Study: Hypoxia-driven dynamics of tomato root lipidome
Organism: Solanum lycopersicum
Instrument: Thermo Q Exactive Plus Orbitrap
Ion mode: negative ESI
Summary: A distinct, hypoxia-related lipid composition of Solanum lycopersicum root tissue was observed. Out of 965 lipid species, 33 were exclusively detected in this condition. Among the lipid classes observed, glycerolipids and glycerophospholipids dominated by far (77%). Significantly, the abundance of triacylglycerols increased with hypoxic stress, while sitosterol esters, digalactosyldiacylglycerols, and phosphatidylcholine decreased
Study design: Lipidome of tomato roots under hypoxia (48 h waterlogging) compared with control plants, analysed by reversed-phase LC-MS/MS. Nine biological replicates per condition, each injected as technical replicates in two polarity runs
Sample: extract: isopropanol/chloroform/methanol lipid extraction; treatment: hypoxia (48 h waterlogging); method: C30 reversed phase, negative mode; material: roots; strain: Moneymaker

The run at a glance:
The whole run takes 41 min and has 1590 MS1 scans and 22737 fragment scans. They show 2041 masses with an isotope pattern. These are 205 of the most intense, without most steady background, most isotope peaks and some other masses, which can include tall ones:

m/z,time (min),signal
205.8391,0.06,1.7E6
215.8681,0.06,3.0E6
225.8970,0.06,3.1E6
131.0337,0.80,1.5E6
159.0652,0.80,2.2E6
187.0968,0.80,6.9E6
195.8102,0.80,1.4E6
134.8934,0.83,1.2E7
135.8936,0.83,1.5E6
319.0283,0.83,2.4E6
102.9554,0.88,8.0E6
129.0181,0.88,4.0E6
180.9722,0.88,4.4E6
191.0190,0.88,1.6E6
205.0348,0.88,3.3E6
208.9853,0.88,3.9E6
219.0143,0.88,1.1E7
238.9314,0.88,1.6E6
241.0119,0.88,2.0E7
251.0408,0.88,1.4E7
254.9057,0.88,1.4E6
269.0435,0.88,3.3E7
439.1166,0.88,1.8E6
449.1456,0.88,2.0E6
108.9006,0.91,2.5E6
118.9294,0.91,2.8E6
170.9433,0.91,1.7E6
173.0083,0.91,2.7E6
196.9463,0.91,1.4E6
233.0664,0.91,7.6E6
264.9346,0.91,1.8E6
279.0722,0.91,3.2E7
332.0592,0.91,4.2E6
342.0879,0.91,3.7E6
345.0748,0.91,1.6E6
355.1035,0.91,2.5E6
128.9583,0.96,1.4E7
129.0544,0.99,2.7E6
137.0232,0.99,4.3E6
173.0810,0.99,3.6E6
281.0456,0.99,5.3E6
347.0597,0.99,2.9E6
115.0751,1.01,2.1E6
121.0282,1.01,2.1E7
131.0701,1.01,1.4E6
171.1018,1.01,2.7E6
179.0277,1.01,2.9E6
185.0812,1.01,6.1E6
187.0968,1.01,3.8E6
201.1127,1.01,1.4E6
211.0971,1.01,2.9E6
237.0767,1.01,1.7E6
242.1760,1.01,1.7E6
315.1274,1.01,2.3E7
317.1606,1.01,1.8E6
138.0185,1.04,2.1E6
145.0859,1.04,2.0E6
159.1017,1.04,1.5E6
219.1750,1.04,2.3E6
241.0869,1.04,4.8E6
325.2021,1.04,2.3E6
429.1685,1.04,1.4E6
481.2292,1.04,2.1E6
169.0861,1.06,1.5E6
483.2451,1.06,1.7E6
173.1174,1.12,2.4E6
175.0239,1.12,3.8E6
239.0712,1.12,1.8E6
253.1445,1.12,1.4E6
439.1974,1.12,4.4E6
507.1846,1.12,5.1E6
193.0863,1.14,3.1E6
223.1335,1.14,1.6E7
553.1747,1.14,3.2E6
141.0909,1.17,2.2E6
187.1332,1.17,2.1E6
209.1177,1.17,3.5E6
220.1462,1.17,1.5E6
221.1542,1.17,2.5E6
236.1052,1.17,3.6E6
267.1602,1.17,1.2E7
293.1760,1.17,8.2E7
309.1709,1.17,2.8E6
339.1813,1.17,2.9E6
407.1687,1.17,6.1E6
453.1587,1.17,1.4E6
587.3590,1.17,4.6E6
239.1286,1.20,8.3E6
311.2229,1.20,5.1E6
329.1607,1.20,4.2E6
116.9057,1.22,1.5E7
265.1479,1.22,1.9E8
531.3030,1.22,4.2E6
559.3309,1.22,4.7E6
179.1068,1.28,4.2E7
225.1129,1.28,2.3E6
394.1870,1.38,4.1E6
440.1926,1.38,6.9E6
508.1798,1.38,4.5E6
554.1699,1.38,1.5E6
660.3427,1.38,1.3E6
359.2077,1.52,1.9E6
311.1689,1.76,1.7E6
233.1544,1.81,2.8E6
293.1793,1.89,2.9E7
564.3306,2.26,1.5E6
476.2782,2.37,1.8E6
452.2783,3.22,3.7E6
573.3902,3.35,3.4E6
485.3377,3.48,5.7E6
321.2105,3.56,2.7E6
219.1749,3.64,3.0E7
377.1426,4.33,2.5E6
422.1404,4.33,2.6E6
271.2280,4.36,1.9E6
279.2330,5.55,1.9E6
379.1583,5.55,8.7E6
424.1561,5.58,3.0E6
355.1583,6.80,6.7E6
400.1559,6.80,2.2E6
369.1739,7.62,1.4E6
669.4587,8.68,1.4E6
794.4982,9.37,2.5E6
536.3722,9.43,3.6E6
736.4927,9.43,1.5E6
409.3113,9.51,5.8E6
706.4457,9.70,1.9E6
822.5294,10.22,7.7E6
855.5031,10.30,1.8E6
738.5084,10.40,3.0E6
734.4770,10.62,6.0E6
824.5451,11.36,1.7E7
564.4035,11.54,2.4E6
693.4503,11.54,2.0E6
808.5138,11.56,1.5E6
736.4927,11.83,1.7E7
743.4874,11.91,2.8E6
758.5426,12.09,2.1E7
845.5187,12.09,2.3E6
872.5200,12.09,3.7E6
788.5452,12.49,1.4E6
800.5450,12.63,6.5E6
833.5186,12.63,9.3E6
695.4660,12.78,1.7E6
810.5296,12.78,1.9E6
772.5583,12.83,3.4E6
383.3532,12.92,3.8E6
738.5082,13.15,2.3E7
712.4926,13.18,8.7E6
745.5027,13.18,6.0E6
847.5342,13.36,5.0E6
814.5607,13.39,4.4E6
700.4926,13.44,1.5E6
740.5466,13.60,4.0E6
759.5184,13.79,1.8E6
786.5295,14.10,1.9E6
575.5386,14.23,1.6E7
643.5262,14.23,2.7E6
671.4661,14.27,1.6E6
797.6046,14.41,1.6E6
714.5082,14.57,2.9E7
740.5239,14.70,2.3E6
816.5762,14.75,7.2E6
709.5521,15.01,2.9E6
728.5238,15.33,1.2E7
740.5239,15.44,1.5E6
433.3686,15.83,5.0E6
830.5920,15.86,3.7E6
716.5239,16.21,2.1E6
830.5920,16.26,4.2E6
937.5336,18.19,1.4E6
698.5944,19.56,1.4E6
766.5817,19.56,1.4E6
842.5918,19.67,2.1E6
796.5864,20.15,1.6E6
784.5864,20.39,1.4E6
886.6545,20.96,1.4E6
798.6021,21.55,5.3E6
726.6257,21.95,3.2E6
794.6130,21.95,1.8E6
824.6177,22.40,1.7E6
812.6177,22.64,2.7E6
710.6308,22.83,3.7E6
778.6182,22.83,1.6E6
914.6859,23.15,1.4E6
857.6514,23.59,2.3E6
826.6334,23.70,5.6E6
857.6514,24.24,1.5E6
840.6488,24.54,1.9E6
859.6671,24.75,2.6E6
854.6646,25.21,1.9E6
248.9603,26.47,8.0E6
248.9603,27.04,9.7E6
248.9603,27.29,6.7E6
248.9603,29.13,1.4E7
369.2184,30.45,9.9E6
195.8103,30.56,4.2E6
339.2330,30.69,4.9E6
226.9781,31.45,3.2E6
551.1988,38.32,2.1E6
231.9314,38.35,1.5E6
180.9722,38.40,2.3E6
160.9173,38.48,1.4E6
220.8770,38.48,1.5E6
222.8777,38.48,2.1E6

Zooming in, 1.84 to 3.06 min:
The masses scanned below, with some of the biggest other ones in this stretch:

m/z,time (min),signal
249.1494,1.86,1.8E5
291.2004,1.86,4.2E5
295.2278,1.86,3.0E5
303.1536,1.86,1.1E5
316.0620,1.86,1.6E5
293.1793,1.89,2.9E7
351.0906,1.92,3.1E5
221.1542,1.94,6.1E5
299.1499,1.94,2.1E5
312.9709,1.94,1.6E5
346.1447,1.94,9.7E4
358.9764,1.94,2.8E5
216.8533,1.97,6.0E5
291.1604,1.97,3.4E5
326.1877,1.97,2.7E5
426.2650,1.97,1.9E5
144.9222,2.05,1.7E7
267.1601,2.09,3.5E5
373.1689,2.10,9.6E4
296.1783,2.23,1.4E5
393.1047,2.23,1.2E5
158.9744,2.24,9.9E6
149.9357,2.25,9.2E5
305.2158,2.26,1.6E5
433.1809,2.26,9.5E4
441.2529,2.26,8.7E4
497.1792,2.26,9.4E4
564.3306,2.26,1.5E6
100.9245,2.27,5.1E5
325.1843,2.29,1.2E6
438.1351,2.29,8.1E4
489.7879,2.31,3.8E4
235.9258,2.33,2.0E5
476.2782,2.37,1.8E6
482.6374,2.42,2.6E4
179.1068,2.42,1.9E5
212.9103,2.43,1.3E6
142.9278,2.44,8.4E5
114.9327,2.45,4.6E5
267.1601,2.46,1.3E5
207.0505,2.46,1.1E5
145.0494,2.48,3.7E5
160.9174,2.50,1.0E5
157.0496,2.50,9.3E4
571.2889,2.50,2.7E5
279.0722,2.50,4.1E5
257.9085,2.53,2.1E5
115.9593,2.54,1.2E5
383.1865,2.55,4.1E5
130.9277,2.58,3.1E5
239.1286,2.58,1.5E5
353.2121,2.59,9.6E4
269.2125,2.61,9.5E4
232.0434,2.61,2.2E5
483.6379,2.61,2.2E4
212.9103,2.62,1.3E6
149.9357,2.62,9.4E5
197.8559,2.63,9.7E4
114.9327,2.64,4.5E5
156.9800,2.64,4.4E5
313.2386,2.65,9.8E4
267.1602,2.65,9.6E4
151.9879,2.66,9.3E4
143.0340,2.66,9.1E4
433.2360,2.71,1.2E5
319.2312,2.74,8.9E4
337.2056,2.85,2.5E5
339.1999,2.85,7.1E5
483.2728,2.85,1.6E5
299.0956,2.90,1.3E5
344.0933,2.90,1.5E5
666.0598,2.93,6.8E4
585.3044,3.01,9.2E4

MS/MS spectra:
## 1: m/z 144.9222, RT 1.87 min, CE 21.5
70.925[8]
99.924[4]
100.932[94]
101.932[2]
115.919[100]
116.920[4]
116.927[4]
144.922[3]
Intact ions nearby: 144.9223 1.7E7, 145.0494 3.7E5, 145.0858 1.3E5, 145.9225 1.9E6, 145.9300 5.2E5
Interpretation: Likely inorganic or metal-containing ion. Estimated probability 0.80.

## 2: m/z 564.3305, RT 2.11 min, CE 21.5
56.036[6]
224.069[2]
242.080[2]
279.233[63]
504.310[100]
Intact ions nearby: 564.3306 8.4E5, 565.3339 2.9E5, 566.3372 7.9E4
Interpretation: Level 3: LPC 18:2 | C26H50NO7P | [M+HCOO]-.

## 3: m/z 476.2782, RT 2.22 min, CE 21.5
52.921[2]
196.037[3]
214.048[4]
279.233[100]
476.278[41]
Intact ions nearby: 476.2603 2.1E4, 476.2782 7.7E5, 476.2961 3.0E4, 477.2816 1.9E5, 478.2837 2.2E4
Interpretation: Ion C23H43NO7P-, likely [M-H]- of C23H44NO7P; structure open. Estimated probability 1.00. Likely class: Glycerophospholipids.

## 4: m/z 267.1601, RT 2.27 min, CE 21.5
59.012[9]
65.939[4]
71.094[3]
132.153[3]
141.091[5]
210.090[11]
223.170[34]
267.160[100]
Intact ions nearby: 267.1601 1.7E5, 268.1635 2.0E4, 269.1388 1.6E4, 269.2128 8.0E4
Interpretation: The ion is C15H23O4-. Estimated probability 1.00.

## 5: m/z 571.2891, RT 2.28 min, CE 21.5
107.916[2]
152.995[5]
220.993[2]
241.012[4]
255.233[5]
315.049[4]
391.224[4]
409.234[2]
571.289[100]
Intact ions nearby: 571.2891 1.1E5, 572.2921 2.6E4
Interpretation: Lipid: LPI 16:0 (C25H49O12P, [M-H]-).

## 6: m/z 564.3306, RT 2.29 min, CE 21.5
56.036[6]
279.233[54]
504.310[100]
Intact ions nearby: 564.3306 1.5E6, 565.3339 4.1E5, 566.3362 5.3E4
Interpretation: Level 3: LPC 18:2 | C26H50NO7P | [M+HCOO]-.

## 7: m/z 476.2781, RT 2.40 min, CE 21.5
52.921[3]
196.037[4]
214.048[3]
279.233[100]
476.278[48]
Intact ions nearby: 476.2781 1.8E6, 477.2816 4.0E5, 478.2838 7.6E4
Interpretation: Ion C23H43NO7P-, likely [M-H]- of C23H44NO7P; structure open. Estimated probability 1.00. Likely class: Glycerophospholipids.

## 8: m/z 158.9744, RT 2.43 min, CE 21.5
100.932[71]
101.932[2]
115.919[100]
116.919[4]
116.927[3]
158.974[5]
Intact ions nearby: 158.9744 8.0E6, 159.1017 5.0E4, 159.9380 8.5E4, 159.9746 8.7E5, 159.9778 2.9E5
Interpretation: Likely inorganic or metal-containing ion. Estimated probability 0.80.

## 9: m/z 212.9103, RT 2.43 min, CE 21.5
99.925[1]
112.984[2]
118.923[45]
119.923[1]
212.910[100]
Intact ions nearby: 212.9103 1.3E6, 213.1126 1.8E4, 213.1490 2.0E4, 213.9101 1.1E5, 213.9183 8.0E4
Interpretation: Likely inorganic or metal-containing ion. Estimated probability 0.80.

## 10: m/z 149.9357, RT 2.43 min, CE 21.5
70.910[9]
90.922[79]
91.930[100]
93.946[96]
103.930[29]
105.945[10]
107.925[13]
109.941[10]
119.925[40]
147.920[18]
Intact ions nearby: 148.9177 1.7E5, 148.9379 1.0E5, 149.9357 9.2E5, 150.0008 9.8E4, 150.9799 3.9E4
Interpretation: Likely inorganic or metal-containing ion. Estimated probability 0.80.

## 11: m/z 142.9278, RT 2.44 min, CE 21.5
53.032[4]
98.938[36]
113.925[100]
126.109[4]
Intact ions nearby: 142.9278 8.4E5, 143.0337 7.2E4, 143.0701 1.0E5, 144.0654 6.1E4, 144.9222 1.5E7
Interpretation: Likely inorganic or metal-containing ion. Estimated probability 0.65.

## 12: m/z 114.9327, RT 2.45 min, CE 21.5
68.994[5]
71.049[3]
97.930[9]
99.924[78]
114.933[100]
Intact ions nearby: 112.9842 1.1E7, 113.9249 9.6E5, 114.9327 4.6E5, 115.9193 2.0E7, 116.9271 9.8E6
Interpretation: Likely inorganic or metal-containing ion. A better scan would help confirm this. Estimated probability 0.78.

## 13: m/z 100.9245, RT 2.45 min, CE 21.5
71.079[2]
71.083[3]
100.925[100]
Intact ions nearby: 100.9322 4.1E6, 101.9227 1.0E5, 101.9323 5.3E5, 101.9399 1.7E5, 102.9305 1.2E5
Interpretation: Likely inorganic or metal-containing ion. A better scan would help confirm this. Estimated probability 0.78. The spectrum may be mixed.

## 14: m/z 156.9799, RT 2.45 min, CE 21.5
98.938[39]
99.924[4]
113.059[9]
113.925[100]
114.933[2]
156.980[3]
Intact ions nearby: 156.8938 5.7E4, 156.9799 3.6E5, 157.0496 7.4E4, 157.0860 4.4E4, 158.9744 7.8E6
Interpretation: Likely inorganic or metal-containing ion. Estimated probability 0.80.

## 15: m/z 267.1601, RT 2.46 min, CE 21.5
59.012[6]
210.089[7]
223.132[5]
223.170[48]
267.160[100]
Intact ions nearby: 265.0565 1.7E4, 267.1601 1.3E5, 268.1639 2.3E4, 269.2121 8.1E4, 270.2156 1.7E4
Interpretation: The ion is C15H23O4-. Estimated probability 1.00.

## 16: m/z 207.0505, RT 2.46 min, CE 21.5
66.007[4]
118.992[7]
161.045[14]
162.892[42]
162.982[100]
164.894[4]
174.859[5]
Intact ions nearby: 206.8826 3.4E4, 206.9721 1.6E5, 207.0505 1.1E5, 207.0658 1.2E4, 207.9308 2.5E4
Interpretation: Likely inorganic or metal-containing ion. Estimated probability 0.80. The spectrum may be mixed.

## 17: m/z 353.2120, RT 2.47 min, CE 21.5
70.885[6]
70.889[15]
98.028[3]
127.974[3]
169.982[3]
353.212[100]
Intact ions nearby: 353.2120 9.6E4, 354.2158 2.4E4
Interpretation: The ion is C23H29O3-. A better scan would help confirm this.

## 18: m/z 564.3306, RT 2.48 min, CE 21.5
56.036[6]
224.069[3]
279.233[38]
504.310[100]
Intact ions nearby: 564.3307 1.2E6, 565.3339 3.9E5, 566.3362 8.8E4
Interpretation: Ion C27H51NO9P-, likely [M+HCOO]- of C26H50NO7P; structure open. Estimated probability 0.97. Likely class: Glycerophospholipids.

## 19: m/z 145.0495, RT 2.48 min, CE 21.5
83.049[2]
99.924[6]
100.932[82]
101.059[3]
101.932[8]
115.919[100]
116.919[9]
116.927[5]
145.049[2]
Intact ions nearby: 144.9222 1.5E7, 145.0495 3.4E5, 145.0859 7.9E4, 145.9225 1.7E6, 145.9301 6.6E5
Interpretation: Likely inorganic or metal-containing ion. Estimated probability 0.80. The spectrum may be mixed.

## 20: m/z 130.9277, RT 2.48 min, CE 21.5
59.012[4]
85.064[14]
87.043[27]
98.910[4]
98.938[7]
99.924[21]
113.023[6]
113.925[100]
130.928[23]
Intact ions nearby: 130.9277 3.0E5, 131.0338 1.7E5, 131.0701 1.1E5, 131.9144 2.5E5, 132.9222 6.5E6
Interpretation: Likely inorganic or metal-containing ion. Estimated probability 0.80. The spectrum may be mixed.

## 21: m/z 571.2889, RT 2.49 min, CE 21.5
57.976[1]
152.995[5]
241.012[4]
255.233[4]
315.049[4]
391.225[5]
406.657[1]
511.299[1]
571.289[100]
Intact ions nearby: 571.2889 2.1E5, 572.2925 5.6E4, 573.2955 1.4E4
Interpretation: LPI 16:0, C25H49O12P, [M-H]-; lysophosphatidylinositol by its class-specific fragments.

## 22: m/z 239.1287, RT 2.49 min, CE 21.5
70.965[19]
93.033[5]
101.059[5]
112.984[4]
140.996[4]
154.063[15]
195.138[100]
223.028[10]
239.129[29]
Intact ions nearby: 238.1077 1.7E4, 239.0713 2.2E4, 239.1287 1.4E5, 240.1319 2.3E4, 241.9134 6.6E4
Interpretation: Ion C13H19O4-, likely [M-H]- of C13H20O4; structure open. A better scan would help confirm this. Estimated probability 0.74.

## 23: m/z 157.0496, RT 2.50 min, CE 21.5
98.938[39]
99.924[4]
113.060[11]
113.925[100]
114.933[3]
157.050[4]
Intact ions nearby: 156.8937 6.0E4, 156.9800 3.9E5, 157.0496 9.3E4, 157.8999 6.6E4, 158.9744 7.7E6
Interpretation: Likely inorganic or metal-containing ion. Estimated probability 0.80. The spectrum may be mixed.

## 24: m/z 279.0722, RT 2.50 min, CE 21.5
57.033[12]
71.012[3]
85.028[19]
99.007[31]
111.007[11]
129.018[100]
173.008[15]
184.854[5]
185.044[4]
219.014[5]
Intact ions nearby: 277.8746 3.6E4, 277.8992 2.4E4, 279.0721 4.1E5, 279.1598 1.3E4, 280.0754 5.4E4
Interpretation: The ion is C10H15O9-.

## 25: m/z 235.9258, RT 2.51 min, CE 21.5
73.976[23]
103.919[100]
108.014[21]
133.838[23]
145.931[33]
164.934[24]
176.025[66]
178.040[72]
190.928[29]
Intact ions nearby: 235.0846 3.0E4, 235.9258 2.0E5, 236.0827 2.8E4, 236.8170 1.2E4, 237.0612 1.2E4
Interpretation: Likely inorganic or metal-containing ion. Estimated probability 0.80.

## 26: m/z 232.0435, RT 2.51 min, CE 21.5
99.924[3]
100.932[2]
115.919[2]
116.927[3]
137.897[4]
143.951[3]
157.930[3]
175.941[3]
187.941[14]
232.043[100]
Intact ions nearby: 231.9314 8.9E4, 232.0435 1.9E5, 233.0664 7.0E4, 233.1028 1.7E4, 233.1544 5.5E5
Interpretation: Likely inorganic or metal-containing ion. Estimated probability 0.80.

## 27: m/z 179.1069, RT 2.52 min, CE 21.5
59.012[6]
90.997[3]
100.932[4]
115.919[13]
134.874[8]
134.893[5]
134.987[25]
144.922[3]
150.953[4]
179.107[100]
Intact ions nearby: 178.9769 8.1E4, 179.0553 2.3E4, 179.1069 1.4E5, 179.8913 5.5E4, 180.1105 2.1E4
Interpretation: Likely inorganic or metal-containing ion. Estimated probability 0.80.

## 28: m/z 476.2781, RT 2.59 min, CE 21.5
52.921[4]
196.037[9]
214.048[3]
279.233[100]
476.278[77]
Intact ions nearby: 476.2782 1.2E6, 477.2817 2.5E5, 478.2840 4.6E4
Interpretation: Ion C23H43NO7P-, likely [M-H]- of C23H44NO7P; structure open. Estimated probability 1.00. Likely class: Glycerophospholipids.

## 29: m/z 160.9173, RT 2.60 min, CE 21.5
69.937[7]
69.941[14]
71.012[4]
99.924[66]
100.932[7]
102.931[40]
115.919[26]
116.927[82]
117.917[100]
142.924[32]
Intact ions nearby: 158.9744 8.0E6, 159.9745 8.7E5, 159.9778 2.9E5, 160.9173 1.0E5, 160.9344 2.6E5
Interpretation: Likely inorganic or metal-containing ion. Estimated probability 0.80. The spectrum may be mixed.

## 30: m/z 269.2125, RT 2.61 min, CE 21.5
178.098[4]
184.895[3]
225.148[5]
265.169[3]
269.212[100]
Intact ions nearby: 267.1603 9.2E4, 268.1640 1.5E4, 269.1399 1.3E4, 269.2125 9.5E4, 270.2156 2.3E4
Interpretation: Ion formula probably C16H29O3-. A better scan would help confirm this.

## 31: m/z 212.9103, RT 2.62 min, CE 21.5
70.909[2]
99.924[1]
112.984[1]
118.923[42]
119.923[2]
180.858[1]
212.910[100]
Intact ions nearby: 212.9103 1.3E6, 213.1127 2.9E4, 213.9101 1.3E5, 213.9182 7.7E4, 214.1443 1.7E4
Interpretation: Likely inorganic or metal-containing ion. Estimated probability 0.80.

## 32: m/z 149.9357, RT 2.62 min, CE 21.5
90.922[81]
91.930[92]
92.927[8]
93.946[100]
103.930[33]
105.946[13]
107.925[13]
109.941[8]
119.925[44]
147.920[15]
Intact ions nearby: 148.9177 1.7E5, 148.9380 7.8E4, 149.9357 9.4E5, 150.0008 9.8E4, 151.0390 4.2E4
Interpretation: Likely inorganic or metal-containing ion. Estimated probability 0.80.

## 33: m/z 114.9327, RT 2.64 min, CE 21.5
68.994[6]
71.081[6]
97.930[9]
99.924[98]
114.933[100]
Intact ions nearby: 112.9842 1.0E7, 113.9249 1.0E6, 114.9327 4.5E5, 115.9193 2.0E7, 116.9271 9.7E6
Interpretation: Likely inorganic or metal-containing ion. A better scan would help confirm this. Estimated probability 0.78.

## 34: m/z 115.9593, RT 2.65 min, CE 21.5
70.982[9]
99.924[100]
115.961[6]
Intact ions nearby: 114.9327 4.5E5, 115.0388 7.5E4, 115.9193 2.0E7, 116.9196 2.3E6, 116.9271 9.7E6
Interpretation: Likely inorganic or metal-containing ion. A better scan would help confirm this. Estimated probability 0.78. The spectrum may be mixed.

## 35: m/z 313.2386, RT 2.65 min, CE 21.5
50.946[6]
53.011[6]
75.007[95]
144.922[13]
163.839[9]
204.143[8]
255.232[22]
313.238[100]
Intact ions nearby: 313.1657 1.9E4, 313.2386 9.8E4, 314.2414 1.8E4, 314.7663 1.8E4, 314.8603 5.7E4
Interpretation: Ion C18H33O4-, likely [M-H]- of C18H34O4; structure open.

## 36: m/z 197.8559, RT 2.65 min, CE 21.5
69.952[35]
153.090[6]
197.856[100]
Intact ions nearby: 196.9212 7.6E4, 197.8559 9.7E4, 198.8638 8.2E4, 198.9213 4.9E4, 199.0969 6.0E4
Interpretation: Likely inorganic or metal-containing ion. A better scan would help confirm this. Estimated probability 0.78.

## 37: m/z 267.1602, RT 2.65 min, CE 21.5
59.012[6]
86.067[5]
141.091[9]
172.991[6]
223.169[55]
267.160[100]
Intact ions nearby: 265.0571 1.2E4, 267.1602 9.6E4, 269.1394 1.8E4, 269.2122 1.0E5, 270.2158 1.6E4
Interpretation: The ion is C15H23O4-. Estimated probability 0.98.

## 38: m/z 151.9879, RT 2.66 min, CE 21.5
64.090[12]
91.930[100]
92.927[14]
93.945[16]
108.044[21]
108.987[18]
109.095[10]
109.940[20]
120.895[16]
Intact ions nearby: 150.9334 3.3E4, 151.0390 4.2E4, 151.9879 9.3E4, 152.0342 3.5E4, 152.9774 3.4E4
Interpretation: Likely inorganic or metal-containing ion. Estimated probability 0.80.

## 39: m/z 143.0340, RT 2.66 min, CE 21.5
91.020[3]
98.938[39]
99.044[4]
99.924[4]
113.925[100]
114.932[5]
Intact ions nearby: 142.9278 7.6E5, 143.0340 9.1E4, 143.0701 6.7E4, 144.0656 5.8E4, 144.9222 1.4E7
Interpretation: Likely inorganic or metal-containing ion. Estimated probability 0.80. The spectrum may be mixed.

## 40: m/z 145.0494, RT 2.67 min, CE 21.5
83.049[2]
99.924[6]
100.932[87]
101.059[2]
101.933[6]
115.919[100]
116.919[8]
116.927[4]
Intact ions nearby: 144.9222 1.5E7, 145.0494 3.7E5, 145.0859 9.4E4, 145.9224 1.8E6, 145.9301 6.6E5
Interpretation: Likely inorganic or metal-containing ion. Estimated probability 0.80. The spectrum may be mixed.

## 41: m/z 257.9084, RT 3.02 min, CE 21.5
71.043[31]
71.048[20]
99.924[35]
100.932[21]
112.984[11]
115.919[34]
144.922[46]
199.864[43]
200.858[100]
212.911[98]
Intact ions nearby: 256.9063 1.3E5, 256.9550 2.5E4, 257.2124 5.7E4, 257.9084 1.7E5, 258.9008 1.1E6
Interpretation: Likely inorganic or metal-containing ion. Estimated probability 0.80.

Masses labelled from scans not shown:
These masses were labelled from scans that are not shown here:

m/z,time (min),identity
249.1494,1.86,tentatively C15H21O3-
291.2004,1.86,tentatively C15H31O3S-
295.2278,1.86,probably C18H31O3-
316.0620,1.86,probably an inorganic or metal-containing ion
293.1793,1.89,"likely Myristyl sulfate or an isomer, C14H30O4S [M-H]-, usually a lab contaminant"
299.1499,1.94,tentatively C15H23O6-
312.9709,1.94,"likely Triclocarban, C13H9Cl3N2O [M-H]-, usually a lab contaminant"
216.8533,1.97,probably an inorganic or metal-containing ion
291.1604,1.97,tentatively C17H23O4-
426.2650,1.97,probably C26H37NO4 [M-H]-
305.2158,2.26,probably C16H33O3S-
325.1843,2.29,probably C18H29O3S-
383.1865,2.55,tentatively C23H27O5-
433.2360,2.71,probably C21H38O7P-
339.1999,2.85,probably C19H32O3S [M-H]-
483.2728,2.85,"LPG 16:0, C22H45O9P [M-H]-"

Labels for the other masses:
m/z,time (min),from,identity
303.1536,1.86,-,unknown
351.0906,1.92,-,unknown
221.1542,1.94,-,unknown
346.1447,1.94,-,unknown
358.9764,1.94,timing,"probably [M+HCOO]- of the molecule that gives 312.9709 (likely Triclocarban), usually a lab contaminant"
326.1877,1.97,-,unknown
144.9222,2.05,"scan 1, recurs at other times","probably an inorganic or metal-containing ion (perhaps background, or a peak's tail)"
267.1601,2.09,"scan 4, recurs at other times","C15H23O4- (perhaps background, or a peak's tail)"
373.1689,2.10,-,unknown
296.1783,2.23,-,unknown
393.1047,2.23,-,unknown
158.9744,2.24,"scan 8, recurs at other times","probably an inorganic or metal-containing ion (perhaps background, or a peak's tail)"
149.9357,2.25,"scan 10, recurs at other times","probably an inorganic or metal-containing ion (perhaps background, or a peak's tail)"
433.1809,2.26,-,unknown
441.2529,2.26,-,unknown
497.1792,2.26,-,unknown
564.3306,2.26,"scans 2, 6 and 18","LPC 18:2, C26H50NO7P [M+HCOO]-"
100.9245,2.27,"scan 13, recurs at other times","probably an inorganic or metal-containing ion (perhaps background, or a peak's tail)"
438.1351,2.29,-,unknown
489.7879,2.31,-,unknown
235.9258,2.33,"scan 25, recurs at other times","probably an inorganic or metal-containing ion (perhaps background, or a peak's tail)"
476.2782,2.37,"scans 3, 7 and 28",probably C23H44NO7P [M-H]-
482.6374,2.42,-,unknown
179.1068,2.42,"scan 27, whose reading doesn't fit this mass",unknown
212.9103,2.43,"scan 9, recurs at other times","probably an inorganic or metal-containing ion (perhaps background, or a peak's tail)"
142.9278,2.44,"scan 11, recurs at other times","probably an inorganic or metal-containing ion (perhaps background, or a peak's tail)"
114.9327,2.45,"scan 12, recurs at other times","probably an inorganic or metal-containing ion (perhaps background, or a peak's tail)"
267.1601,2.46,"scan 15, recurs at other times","C15H23O4- (perhaps background, or a peak's tail)"
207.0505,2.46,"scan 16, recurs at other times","probably an inorganic or metal-containing ion (perhaps background, or a peak's tail)"
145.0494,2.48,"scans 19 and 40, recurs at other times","probably an inorganic or metal-containing ion (perhaps background, or a peak's tail)"
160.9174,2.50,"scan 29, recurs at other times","probably an inorganic or metal-containing ion (perhaps background, or a peak's tail)"
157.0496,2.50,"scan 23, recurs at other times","probably an inorganic or metal-containing ion (perhaps background, or a peak's tail)"
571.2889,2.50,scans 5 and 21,"LPI 16:0, C25H49O12P [M-H]-"
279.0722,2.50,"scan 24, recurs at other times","probably C10H15O9- (perhaps background, or a peak's tail)"
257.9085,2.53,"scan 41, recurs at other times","probably an inorganic or metal-containing ion (perhaps background, or a peak's tail)"
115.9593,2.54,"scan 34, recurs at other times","probably an inorganic or metal-containing ion (perhaps background, or a peak's tail)"
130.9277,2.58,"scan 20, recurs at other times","probably an inorganic or metal-containing ion (perhaps background, or a peak's tail)"
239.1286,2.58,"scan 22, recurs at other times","probably C13H20O4 [M-H]- (perhaps background, or a peak's tail)"
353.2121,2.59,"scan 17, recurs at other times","probably C23H29O3- (perhaps background, or a peak's tail)"
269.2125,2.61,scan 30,tentatively C16H29O3-
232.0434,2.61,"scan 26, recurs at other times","probably an inorganic or metal-containing ion (perhaps background, or a peak's tail)"
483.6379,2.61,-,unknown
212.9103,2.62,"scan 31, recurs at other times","probably an inorganic or metal-containing ion (perhaps background, or a peak's tail)"
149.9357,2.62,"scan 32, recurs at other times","probably an inorganic or metal-containing ion (perhaps background, or a peak's tail)"
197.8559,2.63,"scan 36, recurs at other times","probably an inorganic or metal-containing ion (perhaps background, or a peak's tail)"
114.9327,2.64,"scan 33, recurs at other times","probably an inorganic or metal-containing ion (perhaps background, or a peak's tail)"
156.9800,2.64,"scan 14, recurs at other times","probably an inorganic or metal-containing ion (perhaps background, or a peak's tail)"
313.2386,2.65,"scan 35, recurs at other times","probably C18H34O4 [M-H]- (perhaps background, or a peak's tail)"
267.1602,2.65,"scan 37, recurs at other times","C15H23O4- (perhaps background, or a peak's tail)"
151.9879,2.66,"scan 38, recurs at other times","probably an inorganic or metal-containing ion (perhaps background, or a peak's tail)"
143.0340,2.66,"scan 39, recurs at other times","probably an inorganic or metal-containing ion (perhaps background, or a peak's tail)"
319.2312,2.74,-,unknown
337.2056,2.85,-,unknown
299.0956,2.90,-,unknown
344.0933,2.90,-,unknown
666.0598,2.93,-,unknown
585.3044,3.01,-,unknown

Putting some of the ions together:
- At 1.94 min, 2 masses probably come from one molecule, likely Triclocarban (C13H9Cl3N2O), usually a lab contaminant: 312.9709 [M-H]- and 358.9764 [M+HCOO]-.